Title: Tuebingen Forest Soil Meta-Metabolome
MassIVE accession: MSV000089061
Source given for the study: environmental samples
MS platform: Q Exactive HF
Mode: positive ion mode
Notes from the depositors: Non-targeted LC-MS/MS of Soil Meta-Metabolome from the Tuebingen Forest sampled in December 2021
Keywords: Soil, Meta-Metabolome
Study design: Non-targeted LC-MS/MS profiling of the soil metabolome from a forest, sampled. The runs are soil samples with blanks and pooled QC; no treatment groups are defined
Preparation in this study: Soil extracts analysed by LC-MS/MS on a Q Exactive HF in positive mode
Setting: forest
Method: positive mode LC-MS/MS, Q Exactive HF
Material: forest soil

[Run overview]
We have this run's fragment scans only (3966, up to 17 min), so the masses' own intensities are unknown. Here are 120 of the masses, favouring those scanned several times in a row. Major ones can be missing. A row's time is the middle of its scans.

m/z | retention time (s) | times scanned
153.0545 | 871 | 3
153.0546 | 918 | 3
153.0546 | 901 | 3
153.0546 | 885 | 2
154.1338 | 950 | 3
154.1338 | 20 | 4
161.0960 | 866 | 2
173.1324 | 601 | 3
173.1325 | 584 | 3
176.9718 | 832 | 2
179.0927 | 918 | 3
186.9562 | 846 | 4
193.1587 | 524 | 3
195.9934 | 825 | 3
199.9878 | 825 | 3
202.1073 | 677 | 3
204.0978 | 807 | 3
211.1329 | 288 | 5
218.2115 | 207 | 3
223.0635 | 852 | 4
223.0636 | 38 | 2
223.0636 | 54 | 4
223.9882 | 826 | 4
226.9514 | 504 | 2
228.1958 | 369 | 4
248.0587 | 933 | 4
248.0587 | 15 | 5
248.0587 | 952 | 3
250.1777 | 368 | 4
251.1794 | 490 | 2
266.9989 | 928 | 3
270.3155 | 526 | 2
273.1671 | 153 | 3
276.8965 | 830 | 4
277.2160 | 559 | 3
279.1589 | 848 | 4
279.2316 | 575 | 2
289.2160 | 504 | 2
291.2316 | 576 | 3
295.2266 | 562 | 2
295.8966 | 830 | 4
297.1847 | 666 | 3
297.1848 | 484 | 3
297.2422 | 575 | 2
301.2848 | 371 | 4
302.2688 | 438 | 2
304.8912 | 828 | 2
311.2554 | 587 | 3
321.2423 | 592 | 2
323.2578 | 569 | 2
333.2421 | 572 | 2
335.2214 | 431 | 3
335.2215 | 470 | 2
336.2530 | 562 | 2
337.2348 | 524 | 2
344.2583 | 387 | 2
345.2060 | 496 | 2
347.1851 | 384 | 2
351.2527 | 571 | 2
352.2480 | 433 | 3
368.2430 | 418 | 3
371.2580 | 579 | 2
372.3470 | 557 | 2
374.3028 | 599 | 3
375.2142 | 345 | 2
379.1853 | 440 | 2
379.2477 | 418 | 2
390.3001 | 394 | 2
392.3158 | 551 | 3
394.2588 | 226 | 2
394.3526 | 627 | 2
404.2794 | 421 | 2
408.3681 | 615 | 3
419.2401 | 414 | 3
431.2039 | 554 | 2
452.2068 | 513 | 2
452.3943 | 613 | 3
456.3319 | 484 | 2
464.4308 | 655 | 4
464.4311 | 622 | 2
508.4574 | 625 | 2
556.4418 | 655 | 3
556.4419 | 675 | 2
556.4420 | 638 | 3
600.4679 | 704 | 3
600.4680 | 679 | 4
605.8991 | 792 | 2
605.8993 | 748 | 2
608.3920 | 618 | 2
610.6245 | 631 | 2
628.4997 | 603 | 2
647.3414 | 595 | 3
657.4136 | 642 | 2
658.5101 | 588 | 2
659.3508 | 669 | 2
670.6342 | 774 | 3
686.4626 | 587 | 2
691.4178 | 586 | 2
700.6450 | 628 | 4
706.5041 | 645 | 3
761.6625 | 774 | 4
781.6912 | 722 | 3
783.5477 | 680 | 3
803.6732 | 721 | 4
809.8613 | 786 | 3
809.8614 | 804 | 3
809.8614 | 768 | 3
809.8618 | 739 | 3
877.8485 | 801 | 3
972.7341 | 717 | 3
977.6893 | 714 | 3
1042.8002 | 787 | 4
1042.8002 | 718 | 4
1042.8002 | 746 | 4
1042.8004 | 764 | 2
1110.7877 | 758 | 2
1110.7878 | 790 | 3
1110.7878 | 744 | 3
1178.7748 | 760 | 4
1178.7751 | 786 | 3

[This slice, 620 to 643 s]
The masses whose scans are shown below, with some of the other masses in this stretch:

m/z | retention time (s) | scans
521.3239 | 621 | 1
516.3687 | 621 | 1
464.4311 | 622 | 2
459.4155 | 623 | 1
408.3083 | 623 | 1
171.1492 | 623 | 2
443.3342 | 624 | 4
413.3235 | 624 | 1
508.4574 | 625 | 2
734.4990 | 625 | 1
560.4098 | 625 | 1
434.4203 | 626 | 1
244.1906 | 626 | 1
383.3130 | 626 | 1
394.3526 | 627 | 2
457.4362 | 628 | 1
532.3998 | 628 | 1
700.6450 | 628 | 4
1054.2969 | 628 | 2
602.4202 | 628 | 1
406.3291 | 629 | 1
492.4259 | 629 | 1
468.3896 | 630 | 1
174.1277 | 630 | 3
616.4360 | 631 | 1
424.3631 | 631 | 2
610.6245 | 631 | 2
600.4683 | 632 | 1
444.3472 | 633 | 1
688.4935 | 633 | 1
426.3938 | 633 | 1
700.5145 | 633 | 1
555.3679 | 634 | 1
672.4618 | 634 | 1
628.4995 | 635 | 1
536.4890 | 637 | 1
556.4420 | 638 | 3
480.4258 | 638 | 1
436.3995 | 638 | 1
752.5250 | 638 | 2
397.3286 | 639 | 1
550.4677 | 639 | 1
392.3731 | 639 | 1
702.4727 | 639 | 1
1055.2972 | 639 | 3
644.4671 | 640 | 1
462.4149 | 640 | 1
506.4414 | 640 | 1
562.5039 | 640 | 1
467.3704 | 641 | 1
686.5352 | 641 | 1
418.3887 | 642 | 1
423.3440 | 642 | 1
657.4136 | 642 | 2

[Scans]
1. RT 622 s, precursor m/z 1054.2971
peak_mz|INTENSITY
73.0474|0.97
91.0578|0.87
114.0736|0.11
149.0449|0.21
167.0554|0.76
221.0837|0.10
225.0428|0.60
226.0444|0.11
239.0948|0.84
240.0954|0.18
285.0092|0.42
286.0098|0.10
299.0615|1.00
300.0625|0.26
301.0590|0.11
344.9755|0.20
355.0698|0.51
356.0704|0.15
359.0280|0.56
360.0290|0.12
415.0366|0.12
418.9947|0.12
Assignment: Likely siloxane background ion.

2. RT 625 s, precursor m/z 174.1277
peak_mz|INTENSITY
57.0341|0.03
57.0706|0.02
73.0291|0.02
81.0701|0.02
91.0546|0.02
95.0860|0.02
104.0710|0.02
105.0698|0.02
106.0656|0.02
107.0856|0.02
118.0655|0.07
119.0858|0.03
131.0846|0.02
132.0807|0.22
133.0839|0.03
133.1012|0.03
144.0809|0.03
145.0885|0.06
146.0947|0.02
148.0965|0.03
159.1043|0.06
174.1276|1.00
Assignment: [M+H]+ of C12H15N; best candidate, uncertain: 2,2,4-Trimethyl-1,2-dihydroquinoline, CC1=CC(C)(C)Nc2ccccc21.
Fragment ions:
m/z 57.0706 C4H9+
m/z 81.0701 C6H9+ loss of C6H7N
m/z 91.0546 C7H7+ loss of C5H9N
m/z 95.0860 C7H11+ loss of C5H5N
m/z 105.0698 C8H9+ loss of C4H7N
m/z 106.0656 C7H8N+ loss of C5H8
m/z 107.0856 C8H11+ loss of C4H5N
m/z 118.0655 C8H8N+ loss of C4H8
m/z 119.0858 C9H11+ loss of C3H5N
m/z 132.0807 C9H10N+ loss of C3H6
m/z 133.1012 C10H13+ loss of C2H3N
m/z 144.0809 C10H10N+ loss of C2H6
m/z 145.0885 C10H11N+•
m/z 159.1043 C11H13N+•
m/z 174.1276 C12H16N+ precursor
Ranked candidates for C12H15N [M+H]+:
2,2,4-Trimethyl-1,2-dihydroquinoline, CC1=CC(C)(C)Nc2ccccc21, p=63%
4,7,7-trimethyl-1H-cyclohepta[b]pyrrole, CC1=c2cc[nH]c2=CC(C)(C)C=C1, p=3%
none of these, p=34%

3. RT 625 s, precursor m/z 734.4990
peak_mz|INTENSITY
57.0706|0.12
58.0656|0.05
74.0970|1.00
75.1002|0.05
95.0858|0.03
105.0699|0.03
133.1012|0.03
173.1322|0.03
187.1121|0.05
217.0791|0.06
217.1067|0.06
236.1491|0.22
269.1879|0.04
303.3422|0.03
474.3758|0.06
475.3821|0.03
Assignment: Level 3: DGTS 35:10 | C45H67NO7 | [M+H]+.
Fragment ions:
m/z 57.0706 C4H9+
m/z 58.0656 C3H8N+
m/z 74.0970 C4H12N+
m/z 187.1121 C13H15O+
m/z 217.1067 C10H17O5+
m/z 236.1491 C10H22NO5+

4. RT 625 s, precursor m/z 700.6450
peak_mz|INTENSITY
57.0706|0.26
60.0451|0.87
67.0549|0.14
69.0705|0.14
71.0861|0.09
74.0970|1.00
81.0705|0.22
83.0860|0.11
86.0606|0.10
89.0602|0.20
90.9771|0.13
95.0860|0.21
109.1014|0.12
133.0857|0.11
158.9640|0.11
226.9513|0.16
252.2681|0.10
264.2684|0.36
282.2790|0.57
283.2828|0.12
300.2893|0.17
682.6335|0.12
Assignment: C42H86NO6+; most likely C42H85NO6 as [M+H]+. No structure assigned.
Fragment ions:
m/z 57.0706 C4H9+
m/z 60.0451 C2H6NO+
m/z 67.0549 C5H7+
m/z 69.0705 C5H9+
m/z 71.0861 C5H11+
m/z 74.0970 C4H12N+
m/z 81.0705 C6H9+
m/z 83.0860 C6H11+
m/z 86.0606 C4H8NO+
m/z 95.0860 C7H11+
m/z 109.1014 C8H13+
m/z 252.2681 C17H34N+
m/z 264.2684 C18H34N+
m/z 282.2790 C18H36NO+
m/z 300.2893 C18H38NO2+
m/z 682.6335 C42H84NO5+ loss of H2O

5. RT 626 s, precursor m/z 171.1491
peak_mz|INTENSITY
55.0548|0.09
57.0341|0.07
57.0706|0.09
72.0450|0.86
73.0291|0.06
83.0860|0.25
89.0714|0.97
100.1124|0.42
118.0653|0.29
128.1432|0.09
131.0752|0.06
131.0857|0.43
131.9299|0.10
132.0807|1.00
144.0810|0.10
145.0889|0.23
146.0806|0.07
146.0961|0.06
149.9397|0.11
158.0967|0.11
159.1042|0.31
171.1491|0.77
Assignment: C9H19N2O+; most likely C9H18N2O as [M+H]+. No structure assigned.

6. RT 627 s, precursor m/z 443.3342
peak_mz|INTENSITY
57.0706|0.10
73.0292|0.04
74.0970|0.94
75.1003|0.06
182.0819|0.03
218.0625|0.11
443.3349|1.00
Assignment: Ion formula probably C23H48NaO6+.

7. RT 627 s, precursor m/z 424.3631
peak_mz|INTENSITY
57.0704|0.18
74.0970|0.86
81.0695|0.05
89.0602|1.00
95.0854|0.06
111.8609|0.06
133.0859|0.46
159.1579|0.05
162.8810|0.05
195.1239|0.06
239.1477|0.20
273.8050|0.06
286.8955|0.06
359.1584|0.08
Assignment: Composition C22H50NO6+; not identified further.
Fragment ions:
m/z 57.0704 C4H9+
m/z 81.0695 C6H9+
m/z 95.0854 C7H11+
m/z 195.1239 C8H19O5+

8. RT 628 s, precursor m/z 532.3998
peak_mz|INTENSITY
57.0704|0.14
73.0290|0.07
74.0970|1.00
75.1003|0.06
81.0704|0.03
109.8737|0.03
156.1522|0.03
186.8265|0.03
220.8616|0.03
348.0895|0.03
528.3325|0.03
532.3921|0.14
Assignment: Ion formula probably C32H54NO5+. This ion alone may not settle the call.
Fragment ions:
m/z 57.0704 C4H9+
m/z 73.0290 C3H5O2+
m/z 74.0970 C4H12N+

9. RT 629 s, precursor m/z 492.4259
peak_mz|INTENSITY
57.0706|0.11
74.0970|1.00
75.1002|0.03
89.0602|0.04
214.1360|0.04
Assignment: Ion formula probably C27H58NO6+. This ion alone may not settle the call.
Fragment ions:
m/z 57.0706 C4H9+
m/z 74.0970 C4H12N+

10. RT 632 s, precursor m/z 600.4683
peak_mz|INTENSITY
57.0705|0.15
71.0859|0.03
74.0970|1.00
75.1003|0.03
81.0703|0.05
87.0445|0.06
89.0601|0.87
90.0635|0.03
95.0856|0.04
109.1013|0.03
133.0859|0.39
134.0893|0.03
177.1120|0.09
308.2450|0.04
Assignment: Composition C30H66NO10+; not identified further.
Fragment ions:
m/z 57.0705 C4H9+
m/z 81.0703 C6H9+
m/z 87.0445 C4H7O2+
m/z 89.0601 C4H9O2+
m/z 95.0856 C7H11+
m/z 133.0859 C6H13O3+
m/z 177.1120 C8H17O4+

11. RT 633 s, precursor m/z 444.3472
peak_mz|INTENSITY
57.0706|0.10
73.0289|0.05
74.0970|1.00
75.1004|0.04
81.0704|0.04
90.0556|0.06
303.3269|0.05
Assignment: Ion formula probably C28H46NO3+.
Fragment ions:
m/z 57.0706 C4H9+
m/z 73.0289 C3H5O2+
m/z 74.0970 C4H12N+
m/z 81.0704 C6H9+
m/z 90.0556 C3H8NO2+
Ranked candidates for C28H45NO3 [M+H]+:
CC(=O)OC1CCC2(C)C(CC=C3C2CCC2(C)C3CCC2C(C)C(=O)NCC(C)C)C1, p=11%
CCCCNC(=O)C(C)C1CCC2C3=CCC4CC(OC(C)=O)CCC4(C)C3CCC21C, p=5%
none of these, p=84%

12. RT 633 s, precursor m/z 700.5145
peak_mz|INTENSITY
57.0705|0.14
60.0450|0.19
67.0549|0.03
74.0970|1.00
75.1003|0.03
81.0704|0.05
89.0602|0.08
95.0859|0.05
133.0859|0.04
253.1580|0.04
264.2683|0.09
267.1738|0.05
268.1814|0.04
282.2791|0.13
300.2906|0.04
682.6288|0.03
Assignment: Ion formula probably C42H70NO7+.
Fragment ions:
m/z 57.0705 C4H9+
m/z 60.0450 C2H6NO+
m/z 74.0970 C4H12N+
m/z 81.0704 C6H9+
m/z 95.0859 C7H11+
m/z 264.2683 C18H34N+
m/z 267.1738 C19H23O+
m/z 282.2791 C18H36NO+
Ranked candidates:
Mutadione D, CCCCCCCCCCCCCCCC1=C(O)C(=O)C2(C(=O)Oc3cc(O)c(O)c(CCCCCCCCCCCCCCC)c32)C1=O as [M+NH4]+, p=14%
CCCCNC(C)(COC1C(OC(C)=O)CC23COCC1(C)C2CCC1C3=CC(=O)C2(C)C(C(=O)O)C(C)(C(C)C(C)C)CCC12C)C(C)C as [M+H]+, p=4%
none of these, p=82%

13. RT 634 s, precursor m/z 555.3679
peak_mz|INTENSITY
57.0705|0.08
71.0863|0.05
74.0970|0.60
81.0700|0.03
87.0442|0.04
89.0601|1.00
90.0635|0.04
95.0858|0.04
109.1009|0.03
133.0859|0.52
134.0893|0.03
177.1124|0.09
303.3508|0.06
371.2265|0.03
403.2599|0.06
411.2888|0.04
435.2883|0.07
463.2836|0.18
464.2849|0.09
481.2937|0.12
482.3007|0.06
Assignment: By mass alone: 133.0859 C6H13O3+, 89.0601 C4H9O2+, 74.0970 C4H12N+. Often a marker: 133.0859 (polyethylene glycol unit), 89.0601 (polyethylene glycol unit); isomers are possible. No confident formula. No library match.

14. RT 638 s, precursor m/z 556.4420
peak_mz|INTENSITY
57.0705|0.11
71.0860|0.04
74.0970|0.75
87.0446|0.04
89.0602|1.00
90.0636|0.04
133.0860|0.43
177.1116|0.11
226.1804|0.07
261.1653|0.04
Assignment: Composition C28H62NO9+; not identified further. Class: Organooxygen compounds.
Fragment ions:
m/z 57.0705 C4H9+
m/z 89.0602 C4H9O2+
m/z 133.0860 C6H13O3+
m/z 177.1116 C8H17O4+
m/z 226.1804 C13H24NO2+

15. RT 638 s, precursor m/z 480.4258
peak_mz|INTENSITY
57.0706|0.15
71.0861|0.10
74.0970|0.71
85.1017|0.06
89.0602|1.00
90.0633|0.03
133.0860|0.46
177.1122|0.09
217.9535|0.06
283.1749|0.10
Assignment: Composition C26H58NO6+; not identified further.
Fragment ions:
m/z 57.0706 C4H9+
m/z 71.0861 C5H11+
m/z 85.1017 C6H13+

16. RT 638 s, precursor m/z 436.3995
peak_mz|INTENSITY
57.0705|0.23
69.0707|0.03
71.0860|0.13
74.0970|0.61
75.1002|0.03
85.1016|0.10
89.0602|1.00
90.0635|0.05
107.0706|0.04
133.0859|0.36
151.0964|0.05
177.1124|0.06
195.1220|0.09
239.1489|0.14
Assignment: Composition C24H54NO5+; not identified further.
Fragment ions:
m/z 57.0705 C4H9+
m/z 71.0860 C5H11+
m/z 85.1016 C6H13+
m/z 151.0964 C6H15O4+

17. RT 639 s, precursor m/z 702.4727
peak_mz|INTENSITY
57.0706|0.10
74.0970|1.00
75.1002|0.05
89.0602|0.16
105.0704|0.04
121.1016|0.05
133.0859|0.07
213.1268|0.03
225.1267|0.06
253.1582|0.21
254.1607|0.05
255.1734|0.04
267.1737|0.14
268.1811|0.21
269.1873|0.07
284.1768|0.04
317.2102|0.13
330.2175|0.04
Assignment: By mass alone: 133.0859 C6H13O3+, 121.1016 C9H13+, 89.0602 C4H9O2+, 74.0970 C4H12N+. Often a marker: 89.0602 (polyethylene glycol unit); isomers are possible. Ranked ion formulas (unconfirmed): C36H68N3O8S+ 0.08. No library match.

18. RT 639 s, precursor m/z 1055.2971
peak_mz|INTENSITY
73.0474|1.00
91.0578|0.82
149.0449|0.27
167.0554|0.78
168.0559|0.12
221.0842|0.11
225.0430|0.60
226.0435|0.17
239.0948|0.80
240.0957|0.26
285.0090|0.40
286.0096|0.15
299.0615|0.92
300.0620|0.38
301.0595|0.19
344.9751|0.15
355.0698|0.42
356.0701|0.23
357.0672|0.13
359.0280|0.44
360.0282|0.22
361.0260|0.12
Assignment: Likely siloxane background ion.

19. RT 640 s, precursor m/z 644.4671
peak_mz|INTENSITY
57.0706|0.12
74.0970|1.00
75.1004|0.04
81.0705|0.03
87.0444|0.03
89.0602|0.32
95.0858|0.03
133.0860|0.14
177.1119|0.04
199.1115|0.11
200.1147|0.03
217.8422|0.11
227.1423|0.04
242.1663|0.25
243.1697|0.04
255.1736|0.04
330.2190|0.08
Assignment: Ion formula probably C40H63NNaO4+. This ion alone may not settle the call.
Fragment ions:
m/z 57.0706 C4H9+
m/z 74.0970 C4H12N+
m/z 199.1115 C14H15O+
m/z 242.1663 C17H22O+•
m/z 330.2190 C22H29NNa+

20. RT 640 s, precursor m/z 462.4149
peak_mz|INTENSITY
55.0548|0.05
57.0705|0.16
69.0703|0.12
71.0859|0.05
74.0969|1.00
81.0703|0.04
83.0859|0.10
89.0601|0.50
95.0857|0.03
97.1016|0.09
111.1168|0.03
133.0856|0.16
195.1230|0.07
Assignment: Ion formula probably C26H56NO5+.
Fragment ions:
m/z 55.0548 C4H7+
m/z 57.0705 C4H9+
m/z 69.0703 C5H9+
m/z 71.0859 C5H11+
m/z 81.0703 C6H9+
m/z 83.0859 C6H11+
m/z 97.1016 C7H13+
m/z 195.1230 C8H19O5+

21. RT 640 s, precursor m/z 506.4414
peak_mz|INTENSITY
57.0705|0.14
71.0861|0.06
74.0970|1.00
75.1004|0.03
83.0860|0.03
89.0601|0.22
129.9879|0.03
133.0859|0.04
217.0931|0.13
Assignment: Ion formula probably C28H60NO6+.
Fragment ions:
m/z 57.0705 C4H9+
m/z 71.0861 C5H11+

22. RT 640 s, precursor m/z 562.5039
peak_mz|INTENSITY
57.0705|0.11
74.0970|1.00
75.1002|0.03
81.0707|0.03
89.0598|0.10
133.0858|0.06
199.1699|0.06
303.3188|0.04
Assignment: Ranked ion formulas (unconfirmed): C32H68NO6+ 0.78. Assuming C32H68NO6+: fragments: 199.1699 C12H23O2+, 57.0705 C4H9+. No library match.

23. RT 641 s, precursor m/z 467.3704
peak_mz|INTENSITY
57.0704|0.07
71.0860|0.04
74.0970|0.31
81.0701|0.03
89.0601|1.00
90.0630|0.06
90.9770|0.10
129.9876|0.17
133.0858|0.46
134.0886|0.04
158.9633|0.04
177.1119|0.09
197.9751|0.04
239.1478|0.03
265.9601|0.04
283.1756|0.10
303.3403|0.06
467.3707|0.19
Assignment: [M+Na]+ of C26H52O5; a weak lead is 2-[2-[2-(2-octadec-9-enoxyethoxy)ethoxy]ethoxy]ethanol, CCCCCCCCC=CCCCCCCCCOCCOCCOCCOCCO or something close to it. This ion alone may not settle the call.
Fragment ions:
m/z 57.0704 C4H9+
m/z 71.0860 C5H11+
m/z 467.3707 C26H52NaO5+ precursor

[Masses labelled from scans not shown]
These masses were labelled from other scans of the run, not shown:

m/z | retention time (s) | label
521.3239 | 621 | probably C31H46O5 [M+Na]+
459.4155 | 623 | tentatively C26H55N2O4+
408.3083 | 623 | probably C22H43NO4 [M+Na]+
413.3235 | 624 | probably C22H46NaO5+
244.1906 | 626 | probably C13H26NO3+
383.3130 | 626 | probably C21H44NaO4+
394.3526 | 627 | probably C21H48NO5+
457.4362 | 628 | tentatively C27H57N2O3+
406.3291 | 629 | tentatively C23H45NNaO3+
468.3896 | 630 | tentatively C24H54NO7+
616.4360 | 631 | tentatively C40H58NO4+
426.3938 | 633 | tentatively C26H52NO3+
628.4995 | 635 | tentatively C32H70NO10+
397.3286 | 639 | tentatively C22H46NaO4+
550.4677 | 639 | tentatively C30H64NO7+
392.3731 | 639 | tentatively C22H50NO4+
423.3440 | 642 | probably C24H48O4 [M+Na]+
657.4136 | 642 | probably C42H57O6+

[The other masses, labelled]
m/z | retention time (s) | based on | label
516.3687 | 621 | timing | probably [M+NH4]+ of the molecule that gives 521.3239 (C31H46O5)
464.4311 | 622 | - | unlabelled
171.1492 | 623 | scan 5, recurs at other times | probably C9H18N2O [M+H]+ (perhaps background, or a peak's tail)
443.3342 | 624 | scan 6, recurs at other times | tentatively C23H48NaO6+ (perhaps background, or a peak's tail)
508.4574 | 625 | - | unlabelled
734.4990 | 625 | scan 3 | DGTS 35:10, C45H67NO7 [M+H]+
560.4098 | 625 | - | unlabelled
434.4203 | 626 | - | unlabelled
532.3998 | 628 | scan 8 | tentatively C32H54NO5+
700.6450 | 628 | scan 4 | probably C42H85NO6 [M+H]+
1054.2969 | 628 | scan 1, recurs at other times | probably a siloxane background ion (perhaps background, or a peak's tail)
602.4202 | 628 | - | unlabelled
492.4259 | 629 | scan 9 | tentatively C27H58NO6+
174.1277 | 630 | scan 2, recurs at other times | tentatively 2,2,4-Trimethyl-1,2-dihydroquinoline, C12H15N [M+H]+, usually a lab contaminant (perhaps background, or a peak's tail)
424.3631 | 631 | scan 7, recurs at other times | C22H50NO6+ (perhaps background, or a peak's tail)
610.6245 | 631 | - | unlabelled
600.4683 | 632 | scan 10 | C30H66NO10+
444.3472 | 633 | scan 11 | tentatively C28H46NO3+
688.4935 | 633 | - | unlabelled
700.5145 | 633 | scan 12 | tentatively C42H70NO7+
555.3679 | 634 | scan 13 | unlabelled
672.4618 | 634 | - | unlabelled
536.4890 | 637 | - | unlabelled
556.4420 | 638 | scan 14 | C28H62NO9+
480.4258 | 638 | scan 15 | C26H58NO6+
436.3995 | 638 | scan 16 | C24H54NO5+
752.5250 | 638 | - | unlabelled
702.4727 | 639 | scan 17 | unlabelled
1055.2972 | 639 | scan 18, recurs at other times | probably a siloxane background ion (perhaps background, or a peak's tail)
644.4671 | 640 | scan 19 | tentatively C40H63NNaO4+
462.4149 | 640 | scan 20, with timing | probably [M+NH4]+ of the molecule that gives 467.3704 (C26H52O5), usually a lab contaminant
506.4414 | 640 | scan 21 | tentatively C28H60NO6+
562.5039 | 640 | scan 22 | unlabelled
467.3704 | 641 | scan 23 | tentatively 2-[2-[2-(2-octadec-9-enoxyethoxy)ethoxy]ethoxy]ethanol or an isomer, C26H52O5 [M+Na]+, usually a lab contaminant
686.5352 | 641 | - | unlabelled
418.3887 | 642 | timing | probably [M+NH4]+ of the molecule that gives 423.3440 (C24H48O4)

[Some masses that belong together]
- At 621 s, 2 masses probably come from one molecule, C31H46O5: 521.3239 [M+Na]+ and 516.3687 [M+NH4]+.
- At 641 s, 2 masses probably come from one molecule, tentatively 2-[2-[2-(2-octadec-9-enoxyethoxy)ethoxy]ethoxy]ethanol or an isomer (C26H52O5), usually a lab contaminant: 467.3704 [M+Na]+ and 462.4149 [M+NH4]+.
- At 642 s, 2 masses probably come from one molecule, C24H48O4: 423.3440 [M+Na]+ and 418.3887 [M+NH4]+.